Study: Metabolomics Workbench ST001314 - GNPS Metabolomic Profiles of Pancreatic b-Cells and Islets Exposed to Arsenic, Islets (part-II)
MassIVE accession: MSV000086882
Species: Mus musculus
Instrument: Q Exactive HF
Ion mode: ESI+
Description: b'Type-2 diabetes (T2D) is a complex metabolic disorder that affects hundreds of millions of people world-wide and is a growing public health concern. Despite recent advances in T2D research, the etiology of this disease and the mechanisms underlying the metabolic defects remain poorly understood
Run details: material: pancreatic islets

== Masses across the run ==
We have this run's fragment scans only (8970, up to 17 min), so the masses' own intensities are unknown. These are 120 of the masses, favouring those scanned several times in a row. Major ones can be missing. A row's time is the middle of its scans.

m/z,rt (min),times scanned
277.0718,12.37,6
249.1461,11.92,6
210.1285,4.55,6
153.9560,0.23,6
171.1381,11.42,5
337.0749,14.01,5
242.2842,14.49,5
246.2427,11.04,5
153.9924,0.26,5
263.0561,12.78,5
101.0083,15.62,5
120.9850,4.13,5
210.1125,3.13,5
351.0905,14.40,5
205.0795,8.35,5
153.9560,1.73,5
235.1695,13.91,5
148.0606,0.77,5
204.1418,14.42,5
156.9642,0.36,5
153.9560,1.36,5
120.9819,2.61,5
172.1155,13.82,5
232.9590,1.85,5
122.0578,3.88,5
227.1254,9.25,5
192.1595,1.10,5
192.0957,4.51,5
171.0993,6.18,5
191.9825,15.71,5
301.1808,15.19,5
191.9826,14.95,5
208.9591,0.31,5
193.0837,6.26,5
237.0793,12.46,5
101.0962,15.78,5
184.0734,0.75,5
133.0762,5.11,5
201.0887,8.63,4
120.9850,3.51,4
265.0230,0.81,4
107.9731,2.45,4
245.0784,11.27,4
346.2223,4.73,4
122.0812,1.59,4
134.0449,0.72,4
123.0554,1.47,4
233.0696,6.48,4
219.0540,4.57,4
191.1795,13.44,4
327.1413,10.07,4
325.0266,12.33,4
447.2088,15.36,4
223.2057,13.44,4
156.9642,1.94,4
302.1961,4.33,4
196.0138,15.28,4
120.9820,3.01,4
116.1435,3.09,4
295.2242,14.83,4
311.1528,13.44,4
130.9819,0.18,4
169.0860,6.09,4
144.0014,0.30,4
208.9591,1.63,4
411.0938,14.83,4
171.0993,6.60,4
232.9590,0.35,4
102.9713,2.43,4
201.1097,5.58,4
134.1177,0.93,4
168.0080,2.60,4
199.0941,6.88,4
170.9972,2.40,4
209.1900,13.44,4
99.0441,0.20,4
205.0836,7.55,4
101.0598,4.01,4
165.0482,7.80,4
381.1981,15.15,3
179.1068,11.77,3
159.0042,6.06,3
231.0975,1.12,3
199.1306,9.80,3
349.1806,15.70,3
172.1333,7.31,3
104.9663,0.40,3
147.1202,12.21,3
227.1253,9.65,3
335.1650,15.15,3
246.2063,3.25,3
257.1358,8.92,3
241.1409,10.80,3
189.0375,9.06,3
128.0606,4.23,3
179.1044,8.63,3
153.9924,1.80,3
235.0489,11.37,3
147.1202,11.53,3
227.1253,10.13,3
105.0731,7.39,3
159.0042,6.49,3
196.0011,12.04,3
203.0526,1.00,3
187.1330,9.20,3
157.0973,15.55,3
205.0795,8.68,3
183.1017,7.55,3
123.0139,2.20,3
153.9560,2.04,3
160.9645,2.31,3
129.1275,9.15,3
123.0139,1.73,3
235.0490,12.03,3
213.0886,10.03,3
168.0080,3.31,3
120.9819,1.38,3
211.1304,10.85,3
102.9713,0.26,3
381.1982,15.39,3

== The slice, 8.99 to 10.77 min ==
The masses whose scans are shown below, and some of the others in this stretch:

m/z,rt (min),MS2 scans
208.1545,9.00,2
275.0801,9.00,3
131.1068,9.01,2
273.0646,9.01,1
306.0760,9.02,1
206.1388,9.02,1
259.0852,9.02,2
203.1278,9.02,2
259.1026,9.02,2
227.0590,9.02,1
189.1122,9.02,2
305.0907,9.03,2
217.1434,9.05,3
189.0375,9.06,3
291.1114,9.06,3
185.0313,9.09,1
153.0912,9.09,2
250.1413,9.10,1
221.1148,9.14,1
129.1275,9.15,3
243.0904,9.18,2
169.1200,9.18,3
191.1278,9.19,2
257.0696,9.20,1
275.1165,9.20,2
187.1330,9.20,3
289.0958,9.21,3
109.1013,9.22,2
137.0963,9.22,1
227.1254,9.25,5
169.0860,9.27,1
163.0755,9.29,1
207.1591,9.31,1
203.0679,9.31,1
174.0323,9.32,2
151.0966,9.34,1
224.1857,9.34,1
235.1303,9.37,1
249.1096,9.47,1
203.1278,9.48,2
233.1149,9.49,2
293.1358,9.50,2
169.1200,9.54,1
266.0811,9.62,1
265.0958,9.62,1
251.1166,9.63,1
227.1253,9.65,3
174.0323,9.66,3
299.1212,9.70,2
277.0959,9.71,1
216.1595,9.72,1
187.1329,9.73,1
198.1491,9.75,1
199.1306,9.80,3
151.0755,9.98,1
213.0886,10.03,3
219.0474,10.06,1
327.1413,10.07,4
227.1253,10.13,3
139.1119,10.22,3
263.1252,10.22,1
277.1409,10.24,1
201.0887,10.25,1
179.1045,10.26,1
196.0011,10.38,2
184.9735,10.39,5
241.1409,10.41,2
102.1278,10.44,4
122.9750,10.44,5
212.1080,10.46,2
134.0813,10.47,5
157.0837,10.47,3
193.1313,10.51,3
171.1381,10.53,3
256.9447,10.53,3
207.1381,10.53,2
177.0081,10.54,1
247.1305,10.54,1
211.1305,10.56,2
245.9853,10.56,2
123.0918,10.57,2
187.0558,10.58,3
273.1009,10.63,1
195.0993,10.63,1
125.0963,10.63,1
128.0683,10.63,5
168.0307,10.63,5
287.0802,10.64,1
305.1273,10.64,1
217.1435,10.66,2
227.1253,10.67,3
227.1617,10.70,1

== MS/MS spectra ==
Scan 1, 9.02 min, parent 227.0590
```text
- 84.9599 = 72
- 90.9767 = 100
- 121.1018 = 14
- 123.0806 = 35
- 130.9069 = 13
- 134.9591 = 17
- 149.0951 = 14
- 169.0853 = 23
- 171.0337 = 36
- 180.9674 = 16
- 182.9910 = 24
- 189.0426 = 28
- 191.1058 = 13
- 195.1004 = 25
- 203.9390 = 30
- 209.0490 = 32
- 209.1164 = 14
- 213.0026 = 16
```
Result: Neutral losses: H2O to 209.0490.

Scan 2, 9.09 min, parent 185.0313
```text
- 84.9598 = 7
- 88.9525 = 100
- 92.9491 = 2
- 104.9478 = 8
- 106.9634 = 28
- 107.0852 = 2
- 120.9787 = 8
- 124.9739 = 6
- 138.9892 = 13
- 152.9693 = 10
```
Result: Likely inorganic or metal-containing ion. Confidence 0.80.

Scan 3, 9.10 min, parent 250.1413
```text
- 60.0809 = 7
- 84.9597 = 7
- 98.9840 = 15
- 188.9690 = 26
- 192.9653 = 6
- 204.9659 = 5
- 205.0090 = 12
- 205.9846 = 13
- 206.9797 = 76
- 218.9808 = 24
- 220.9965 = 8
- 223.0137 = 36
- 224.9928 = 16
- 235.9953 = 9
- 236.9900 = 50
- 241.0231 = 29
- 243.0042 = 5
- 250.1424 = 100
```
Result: Composition C12H21NNaO3+; not identified further. This ion alone may not settle the call. Some main peaks are unassigned, so the spectrum may be mixed.

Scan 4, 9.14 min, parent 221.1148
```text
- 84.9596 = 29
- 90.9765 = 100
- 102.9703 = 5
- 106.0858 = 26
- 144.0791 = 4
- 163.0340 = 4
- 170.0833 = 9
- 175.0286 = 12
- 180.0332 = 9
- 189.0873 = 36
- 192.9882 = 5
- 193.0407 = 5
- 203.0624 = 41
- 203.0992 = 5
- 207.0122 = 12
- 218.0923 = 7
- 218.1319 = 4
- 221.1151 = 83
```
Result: Neutral losses: CH4O to 189.0873.

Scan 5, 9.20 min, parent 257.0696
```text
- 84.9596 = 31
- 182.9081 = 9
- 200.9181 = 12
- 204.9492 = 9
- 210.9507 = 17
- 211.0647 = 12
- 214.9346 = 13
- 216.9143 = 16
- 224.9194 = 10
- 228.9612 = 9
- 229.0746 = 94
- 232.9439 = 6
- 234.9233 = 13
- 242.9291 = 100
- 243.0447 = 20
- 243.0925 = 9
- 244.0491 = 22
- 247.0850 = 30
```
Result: Neutral losses: CO to 229.0746, CH2O2 to 211.0647.

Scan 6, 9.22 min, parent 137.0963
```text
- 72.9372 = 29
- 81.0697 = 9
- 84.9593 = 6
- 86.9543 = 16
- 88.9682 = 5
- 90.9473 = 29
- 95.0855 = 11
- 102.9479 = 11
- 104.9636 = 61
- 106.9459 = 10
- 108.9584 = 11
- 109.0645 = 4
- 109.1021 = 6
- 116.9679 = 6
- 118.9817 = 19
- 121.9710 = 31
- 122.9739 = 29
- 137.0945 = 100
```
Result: Neutral losses: CO to 109.1021, C2H2O to 95.0855. Tentative composition C9H13O+. The call may need more than this one scan.

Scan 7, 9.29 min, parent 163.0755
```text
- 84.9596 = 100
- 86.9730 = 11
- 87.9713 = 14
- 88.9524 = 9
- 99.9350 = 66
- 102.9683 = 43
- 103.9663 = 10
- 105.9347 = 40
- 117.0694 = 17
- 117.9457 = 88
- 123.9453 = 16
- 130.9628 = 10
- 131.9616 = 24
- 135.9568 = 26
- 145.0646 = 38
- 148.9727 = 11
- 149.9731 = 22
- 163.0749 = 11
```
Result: Likely inorganic or metal-containing ion. Confidence 0.80.

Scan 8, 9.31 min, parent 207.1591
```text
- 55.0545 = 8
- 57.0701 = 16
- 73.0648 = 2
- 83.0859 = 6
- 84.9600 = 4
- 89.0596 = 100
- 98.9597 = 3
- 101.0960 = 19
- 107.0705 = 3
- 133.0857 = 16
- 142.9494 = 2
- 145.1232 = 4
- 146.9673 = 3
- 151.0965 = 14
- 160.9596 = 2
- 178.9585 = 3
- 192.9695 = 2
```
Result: C10H22O4, seen as [M+H]+; assigned to Triethylene glycol monobutyl ether, CCCCOCCOCCOCCO. Confidence 0.95.
Candidates for C10H22O4 [M+H]+, with the chance of each: Triethylene glycol monobutyl ether, CCCCOCCOCCOCCO (95%); none of these (5%)

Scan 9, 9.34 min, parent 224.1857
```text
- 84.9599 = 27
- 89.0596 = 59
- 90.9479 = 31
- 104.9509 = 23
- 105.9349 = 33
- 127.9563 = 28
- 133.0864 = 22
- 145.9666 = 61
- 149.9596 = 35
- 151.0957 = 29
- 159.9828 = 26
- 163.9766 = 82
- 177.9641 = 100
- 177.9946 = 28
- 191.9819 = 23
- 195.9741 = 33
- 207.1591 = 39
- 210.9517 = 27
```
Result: Elutes with scan 8, and the two masses fit one molecule, C10H22O4, as [M+H]+ there and [M+NH4]+ here. That would make the ion C10H26NO4+.

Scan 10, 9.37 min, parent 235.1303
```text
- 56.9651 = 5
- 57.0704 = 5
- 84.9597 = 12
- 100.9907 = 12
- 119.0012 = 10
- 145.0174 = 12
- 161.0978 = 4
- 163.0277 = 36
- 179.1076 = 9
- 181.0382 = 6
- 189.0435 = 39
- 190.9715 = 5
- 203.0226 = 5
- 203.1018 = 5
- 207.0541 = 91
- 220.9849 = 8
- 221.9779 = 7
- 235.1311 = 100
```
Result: Tentative composition C12H20NaO3+. The call may need more than this one scan. Some main peaks are unassigned, so the spectrum may be mixed.

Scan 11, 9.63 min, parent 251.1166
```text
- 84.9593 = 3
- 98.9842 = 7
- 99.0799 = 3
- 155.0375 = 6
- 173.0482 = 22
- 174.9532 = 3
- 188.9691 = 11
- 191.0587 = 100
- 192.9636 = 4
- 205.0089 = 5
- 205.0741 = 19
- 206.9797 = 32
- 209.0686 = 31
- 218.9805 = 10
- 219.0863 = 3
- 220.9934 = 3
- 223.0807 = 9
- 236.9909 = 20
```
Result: Neutral losses: C3H6 to 209.0686, C2H6O to 205.0741.

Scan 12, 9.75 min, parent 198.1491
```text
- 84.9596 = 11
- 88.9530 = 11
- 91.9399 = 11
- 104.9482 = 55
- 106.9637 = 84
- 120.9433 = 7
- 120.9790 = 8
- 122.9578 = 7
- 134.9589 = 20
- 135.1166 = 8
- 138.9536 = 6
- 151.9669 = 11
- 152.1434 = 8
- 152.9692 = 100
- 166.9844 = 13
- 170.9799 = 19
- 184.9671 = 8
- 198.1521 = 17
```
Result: Composition C11H20NO2+; not identified further. This scan alone may not settle the call. Some main peaks are unassigned, so the spectrum may be mixed.

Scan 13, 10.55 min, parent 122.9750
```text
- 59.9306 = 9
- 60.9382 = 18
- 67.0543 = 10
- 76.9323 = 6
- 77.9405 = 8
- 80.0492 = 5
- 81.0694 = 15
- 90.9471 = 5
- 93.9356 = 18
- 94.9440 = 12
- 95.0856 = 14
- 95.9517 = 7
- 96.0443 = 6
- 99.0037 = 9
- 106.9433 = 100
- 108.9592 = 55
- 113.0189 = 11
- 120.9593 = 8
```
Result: Likely inorganic or metal-containing ion. Confidence 0.80.

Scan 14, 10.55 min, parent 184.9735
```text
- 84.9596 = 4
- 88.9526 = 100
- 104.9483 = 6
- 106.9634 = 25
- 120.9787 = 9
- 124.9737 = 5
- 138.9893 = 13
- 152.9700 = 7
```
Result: Likely inorganic or metal-containing ion. Confidence 0.80.

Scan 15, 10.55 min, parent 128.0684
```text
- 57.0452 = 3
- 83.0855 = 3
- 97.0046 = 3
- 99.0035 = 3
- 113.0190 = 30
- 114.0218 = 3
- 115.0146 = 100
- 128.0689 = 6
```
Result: Composition C4H11NNaO2+; not identified further. This ion alone may not settle the call. Some main peaks are unassigned, so the spectrum may be mixed.

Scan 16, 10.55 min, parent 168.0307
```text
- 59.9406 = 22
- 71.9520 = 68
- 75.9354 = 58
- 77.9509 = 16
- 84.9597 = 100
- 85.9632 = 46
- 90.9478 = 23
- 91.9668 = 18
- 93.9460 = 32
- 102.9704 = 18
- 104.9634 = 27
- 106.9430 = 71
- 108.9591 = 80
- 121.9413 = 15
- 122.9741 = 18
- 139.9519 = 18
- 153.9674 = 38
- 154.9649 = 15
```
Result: Likely inorganic or metal-containing ion. Confidence 0.80.

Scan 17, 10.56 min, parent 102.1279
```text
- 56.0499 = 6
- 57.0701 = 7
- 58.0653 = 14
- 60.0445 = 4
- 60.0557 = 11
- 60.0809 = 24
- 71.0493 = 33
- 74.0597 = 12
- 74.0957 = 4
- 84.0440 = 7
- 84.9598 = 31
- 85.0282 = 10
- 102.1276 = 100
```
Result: Neutral losses: C2H4 to 74.0957, C3H6 to 60.0809, C2H7N to 57.0701. Fragment formulas: 60.0809 C3H10N+, 58.0653 C3H8N+. Composition C6H16N+; not identified further.

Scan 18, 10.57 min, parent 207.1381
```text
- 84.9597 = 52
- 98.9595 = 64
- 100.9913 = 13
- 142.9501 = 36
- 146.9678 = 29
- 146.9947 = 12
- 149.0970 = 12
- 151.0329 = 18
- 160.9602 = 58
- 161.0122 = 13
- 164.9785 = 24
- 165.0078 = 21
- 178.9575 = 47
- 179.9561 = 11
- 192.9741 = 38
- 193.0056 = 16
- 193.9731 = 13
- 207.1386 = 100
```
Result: Composition C13H19O2+; not identified further. This scan alone may not settle the call. Some main peaks are unassigned, so the spectrum may be mixed.

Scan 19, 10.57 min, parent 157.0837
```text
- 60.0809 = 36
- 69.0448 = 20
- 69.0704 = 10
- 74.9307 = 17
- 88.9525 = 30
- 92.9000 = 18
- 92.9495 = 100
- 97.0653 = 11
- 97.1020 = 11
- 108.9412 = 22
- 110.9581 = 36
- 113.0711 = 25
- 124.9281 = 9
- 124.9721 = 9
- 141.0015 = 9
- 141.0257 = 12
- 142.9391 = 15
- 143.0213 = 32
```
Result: Tentative composition C6H14NaO3+. The call may need more than this one scan.

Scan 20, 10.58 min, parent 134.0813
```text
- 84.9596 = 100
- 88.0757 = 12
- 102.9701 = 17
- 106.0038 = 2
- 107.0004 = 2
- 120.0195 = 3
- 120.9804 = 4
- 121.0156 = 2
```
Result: Neutral losses: CH2O2 to 88.0757. Tentative composition C5H12NO3+. This ion alone may not settle the call. Some main peaks are unassigned, so the spectrum may be mixed.

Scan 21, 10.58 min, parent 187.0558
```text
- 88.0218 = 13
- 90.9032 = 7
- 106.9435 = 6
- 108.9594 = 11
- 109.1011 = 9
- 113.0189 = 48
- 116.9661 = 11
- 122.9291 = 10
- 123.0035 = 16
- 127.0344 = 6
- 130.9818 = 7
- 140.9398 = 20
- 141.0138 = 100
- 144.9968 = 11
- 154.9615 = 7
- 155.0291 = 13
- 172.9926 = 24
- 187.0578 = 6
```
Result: Neutral losses: CH4O to 155.0291, C2H6O to 141.0138.

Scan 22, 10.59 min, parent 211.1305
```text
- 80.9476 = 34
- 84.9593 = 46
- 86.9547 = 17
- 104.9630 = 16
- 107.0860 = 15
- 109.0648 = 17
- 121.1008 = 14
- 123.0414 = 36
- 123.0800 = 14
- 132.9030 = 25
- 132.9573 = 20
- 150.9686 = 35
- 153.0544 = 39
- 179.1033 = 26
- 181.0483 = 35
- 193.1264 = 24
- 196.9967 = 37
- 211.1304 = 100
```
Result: Neutral losses: CH4O to 179.1033. Tentative composition C10H20NaO3+. This scan alone may not settle the call.

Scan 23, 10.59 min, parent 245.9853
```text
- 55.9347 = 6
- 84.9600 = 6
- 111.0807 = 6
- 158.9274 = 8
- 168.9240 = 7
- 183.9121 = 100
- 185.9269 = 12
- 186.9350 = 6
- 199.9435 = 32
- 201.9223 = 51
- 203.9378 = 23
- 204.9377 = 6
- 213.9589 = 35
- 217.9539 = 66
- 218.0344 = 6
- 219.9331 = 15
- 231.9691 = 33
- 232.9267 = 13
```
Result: Likely inorganic or metal-containing ion. Confidence 0.80.

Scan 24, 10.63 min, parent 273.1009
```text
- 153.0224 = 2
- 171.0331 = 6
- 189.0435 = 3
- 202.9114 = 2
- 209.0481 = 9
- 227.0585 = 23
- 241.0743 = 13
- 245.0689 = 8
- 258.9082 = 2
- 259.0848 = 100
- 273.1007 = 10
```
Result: Likely metal adduct ion. Confidence 0.50.

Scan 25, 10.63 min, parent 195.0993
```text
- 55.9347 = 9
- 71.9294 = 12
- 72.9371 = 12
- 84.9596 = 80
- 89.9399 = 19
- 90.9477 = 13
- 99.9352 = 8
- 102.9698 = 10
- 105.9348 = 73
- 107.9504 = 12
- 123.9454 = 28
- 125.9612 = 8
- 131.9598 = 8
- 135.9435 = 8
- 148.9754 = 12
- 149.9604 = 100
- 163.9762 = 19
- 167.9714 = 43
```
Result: Likely inorganic or metal-containing ion. Confidence 0.80.

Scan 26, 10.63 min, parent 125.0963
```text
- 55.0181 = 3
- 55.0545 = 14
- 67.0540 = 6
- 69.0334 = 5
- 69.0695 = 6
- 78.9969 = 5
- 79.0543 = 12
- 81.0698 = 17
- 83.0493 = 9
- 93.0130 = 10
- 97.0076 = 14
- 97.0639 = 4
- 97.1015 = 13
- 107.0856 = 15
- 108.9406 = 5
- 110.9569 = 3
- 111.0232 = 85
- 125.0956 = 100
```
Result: Neutral losses: H2O to 107.0856, CO to 97.1015, C3H6 to 83.0493, C2H6O to 79.0543. Peaks explained: 107.0856 C8H11+, 81.0698 C6H9+. Composition C8H13O+; not identified further.

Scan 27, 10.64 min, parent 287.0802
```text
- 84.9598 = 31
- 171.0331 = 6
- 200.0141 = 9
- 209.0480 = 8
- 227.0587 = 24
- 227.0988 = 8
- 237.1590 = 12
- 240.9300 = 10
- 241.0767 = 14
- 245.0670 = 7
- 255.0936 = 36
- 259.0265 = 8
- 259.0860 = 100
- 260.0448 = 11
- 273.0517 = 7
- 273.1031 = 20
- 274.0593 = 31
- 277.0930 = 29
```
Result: Neutral losses: CO to 259.0860, C2H4O2 to 227.0587.

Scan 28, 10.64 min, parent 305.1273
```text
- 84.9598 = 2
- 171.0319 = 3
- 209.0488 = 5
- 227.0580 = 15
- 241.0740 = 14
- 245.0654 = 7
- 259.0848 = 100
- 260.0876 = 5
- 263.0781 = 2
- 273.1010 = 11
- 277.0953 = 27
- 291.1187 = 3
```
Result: Neutral losses: C2H4 to 277.0953, CH4O to 273.1010, C2H6O to 259.0848.

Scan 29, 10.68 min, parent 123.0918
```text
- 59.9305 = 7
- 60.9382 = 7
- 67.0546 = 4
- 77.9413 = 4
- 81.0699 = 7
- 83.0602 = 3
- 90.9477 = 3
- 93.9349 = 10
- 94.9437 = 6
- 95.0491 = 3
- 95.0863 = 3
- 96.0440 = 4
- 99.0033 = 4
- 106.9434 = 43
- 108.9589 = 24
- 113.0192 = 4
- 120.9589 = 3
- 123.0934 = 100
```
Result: No annotation.

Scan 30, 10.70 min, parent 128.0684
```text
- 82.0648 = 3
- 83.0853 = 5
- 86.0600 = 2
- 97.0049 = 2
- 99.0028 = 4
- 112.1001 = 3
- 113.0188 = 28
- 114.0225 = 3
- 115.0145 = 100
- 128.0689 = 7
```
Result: Composition C4H11NNaO2+; not identified further. This ion alone may not settle the call. Some main peaks are unassigned, so the spectrum may be mixed.

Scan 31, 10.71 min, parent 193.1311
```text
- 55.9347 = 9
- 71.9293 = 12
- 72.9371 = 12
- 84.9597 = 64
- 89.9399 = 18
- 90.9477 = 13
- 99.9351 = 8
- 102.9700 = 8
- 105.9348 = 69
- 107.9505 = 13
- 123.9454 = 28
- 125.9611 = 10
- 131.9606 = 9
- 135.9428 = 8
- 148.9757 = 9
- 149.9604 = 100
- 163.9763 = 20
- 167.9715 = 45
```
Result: Likely inorganic or metal-containing ion. This scan alone may not settle the call. Confidence 0.78.

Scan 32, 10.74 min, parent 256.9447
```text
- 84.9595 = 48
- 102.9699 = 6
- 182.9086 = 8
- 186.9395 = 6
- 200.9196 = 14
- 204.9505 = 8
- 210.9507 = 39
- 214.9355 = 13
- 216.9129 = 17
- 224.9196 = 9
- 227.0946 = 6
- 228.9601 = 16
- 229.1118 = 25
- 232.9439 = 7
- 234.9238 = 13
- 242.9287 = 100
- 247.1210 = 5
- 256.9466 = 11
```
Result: Likely inorganic or metal-containing ion. Confidence 0.80.

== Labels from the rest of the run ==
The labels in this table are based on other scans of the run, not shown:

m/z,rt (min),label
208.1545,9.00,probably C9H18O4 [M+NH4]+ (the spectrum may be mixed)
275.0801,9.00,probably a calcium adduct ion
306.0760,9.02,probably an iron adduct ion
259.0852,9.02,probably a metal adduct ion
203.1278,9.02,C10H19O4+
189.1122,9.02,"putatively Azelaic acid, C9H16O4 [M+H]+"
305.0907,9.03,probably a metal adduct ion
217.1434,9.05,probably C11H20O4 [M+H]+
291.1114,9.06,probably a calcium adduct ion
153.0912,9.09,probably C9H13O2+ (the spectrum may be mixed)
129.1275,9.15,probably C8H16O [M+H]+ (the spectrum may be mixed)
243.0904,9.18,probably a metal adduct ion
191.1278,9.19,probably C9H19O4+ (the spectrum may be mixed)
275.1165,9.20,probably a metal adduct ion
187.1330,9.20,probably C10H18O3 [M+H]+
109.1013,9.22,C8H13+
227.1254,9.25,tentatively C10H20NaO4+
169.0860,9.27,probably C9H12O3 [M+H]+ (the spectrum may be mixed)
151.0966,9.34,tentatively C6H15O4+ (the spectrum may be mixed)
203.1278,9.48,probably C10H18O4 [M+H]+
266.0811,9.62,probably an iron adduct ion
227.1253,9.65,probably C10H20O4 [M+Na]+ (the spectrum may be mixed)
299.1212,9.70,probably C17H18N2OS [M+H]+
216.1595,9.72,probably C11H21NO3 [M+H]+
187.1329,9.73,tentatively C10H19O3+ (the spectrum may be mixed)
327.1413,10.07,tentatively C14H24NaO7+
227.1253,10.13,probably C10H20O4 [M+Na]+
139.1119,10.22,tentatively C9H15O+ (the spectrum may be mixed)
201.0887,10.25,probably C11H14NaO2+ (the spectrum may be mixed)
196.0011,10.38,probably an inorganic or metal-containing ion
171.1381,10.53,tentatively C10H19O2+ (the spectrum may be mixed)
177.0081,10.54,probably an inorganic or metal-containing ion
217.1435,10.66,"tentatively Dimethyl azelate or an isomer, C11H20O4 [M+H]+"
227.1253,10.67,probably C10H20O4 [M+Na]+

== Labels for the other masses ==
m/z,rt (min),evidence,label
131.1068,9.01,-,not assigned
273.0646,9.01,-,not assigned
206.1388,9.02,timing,probably [M+NH4]+ of the molecule that gives 189.1122 (putatively Azelaic acid)
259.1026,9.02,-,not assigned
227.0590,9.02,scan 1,not assigned
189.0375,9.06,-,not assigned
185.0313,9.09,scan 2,probably an inorganic or metal-containing ion
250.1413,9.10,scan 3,probably C12H21NNaO3+ (the spectrum may be mixed)
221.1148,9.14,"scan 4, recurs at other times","not assigned (perhaps background, or a peak's tail)"
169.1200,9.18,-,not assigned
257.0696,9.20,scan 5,not assigned
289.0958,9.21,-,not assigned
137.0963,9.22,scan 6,tentatively C9H13O+
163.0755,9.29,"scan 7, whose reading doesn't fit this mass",not assigned
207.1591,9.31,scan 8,"Triethylene glycol monobutyl ether, C10H22O4 [M+H]+, usually a lab contaminant"
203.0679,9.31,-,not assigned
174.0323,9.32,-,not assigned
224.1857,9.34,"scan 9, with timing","probably [M+NH4]+ of the molecule that gives 207.1591 (Triethylene glycol monobutyl ether), usually a lab contaminant"
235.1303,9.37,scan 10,tentatively C12H20NaO3+ (the spectrum may be mixed)
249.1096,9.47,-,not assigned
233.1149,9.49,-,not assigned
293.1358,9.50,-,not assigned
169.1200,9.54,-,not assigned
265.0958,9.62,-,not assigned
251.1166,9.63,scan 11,not assigned
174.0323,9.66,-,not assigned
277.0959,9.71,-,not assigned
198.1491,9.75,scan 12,probably C11H20NO2+ (the spectrum may be mixed)
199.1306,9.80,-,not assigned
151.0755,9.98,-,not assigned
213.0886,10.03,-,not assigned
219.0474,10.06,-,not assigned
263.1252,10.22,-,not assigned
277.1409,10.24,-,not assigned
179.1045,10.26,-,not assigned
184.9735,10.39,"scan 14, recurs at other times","probably an inorganic or metal-containing ion (perhaps background, or a peak's tail)"
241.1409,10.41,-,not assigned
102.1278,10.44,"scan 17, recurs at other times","probably C6H16N+ (perhaps background, or a peak's tail)"
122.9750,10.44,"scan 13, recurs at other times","probably an inorganic or metal-containing ion (perhaps background, or a peak's tail)"
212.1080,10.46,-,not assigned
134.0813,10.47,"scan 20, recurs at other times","tentatively C5H12NO3+ (the spectrum may be mixed) (perhaps background, or a peak's tail)"
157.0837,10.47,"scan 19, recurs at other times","tentatively C6H14NaO3+ (perhaps background, or a peak's tail)"
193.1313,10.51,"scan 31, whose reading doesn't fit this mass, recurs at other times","not assigned (perhaps background, or a peak's tail)"
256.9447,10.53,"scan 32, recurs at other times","probably an inorganic or metal-containing ion (perhaps background, or a peak's tail)"
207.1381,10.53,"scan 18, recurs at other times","probably C13H19O2+ (the spectrum may be mixed) (perhaps background, or a peak's tail)"
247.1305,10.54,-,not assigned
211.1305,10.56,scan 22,tentatively C10H20NaO3+
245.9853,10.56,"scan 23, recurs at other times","probably an inorganic or metal-containing ion (perhaps background, or a peak's tail)"
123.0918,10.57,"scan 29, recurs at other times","not assigned (perhaps background, or a peak's tail)"
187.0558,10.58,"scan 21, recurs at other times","not assigned (perhaps background, or a peak's tail)"
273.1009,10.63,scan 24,probably a metal adduct ion
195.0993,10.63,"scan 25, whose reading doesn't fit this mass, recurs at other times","not assigned (perhaps background, or a peak's tail)"
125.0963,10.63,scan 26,probably C8H13O+
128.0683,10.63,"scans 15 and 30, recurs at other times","probably C4H11NNaO2+ (the spectrum may be mixed) (perhaps background, or a peak's tail)"
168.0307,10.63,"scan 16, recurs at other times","probably an inorganic or metal-containing ion (perhaps background, or a peak's tail)"
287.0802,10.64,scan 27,not assigned
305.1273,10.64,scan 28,not assigned
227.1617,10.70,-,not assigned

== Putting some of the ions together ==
- At 9.02 min, 2 masses probably come from one molecule, putatively Azelaic acid (C9H16O4): 189.1122 [M+H]+ and 206.1388 [M+NH4]+.
- At 9.31 min, 2 masses probably come from one molecule, Triethylene glycol monobutyl ether (C10H22O4), usually a lab contaminant: 207.1591 [M+H]+ and 224.1857 [M+NH4]+.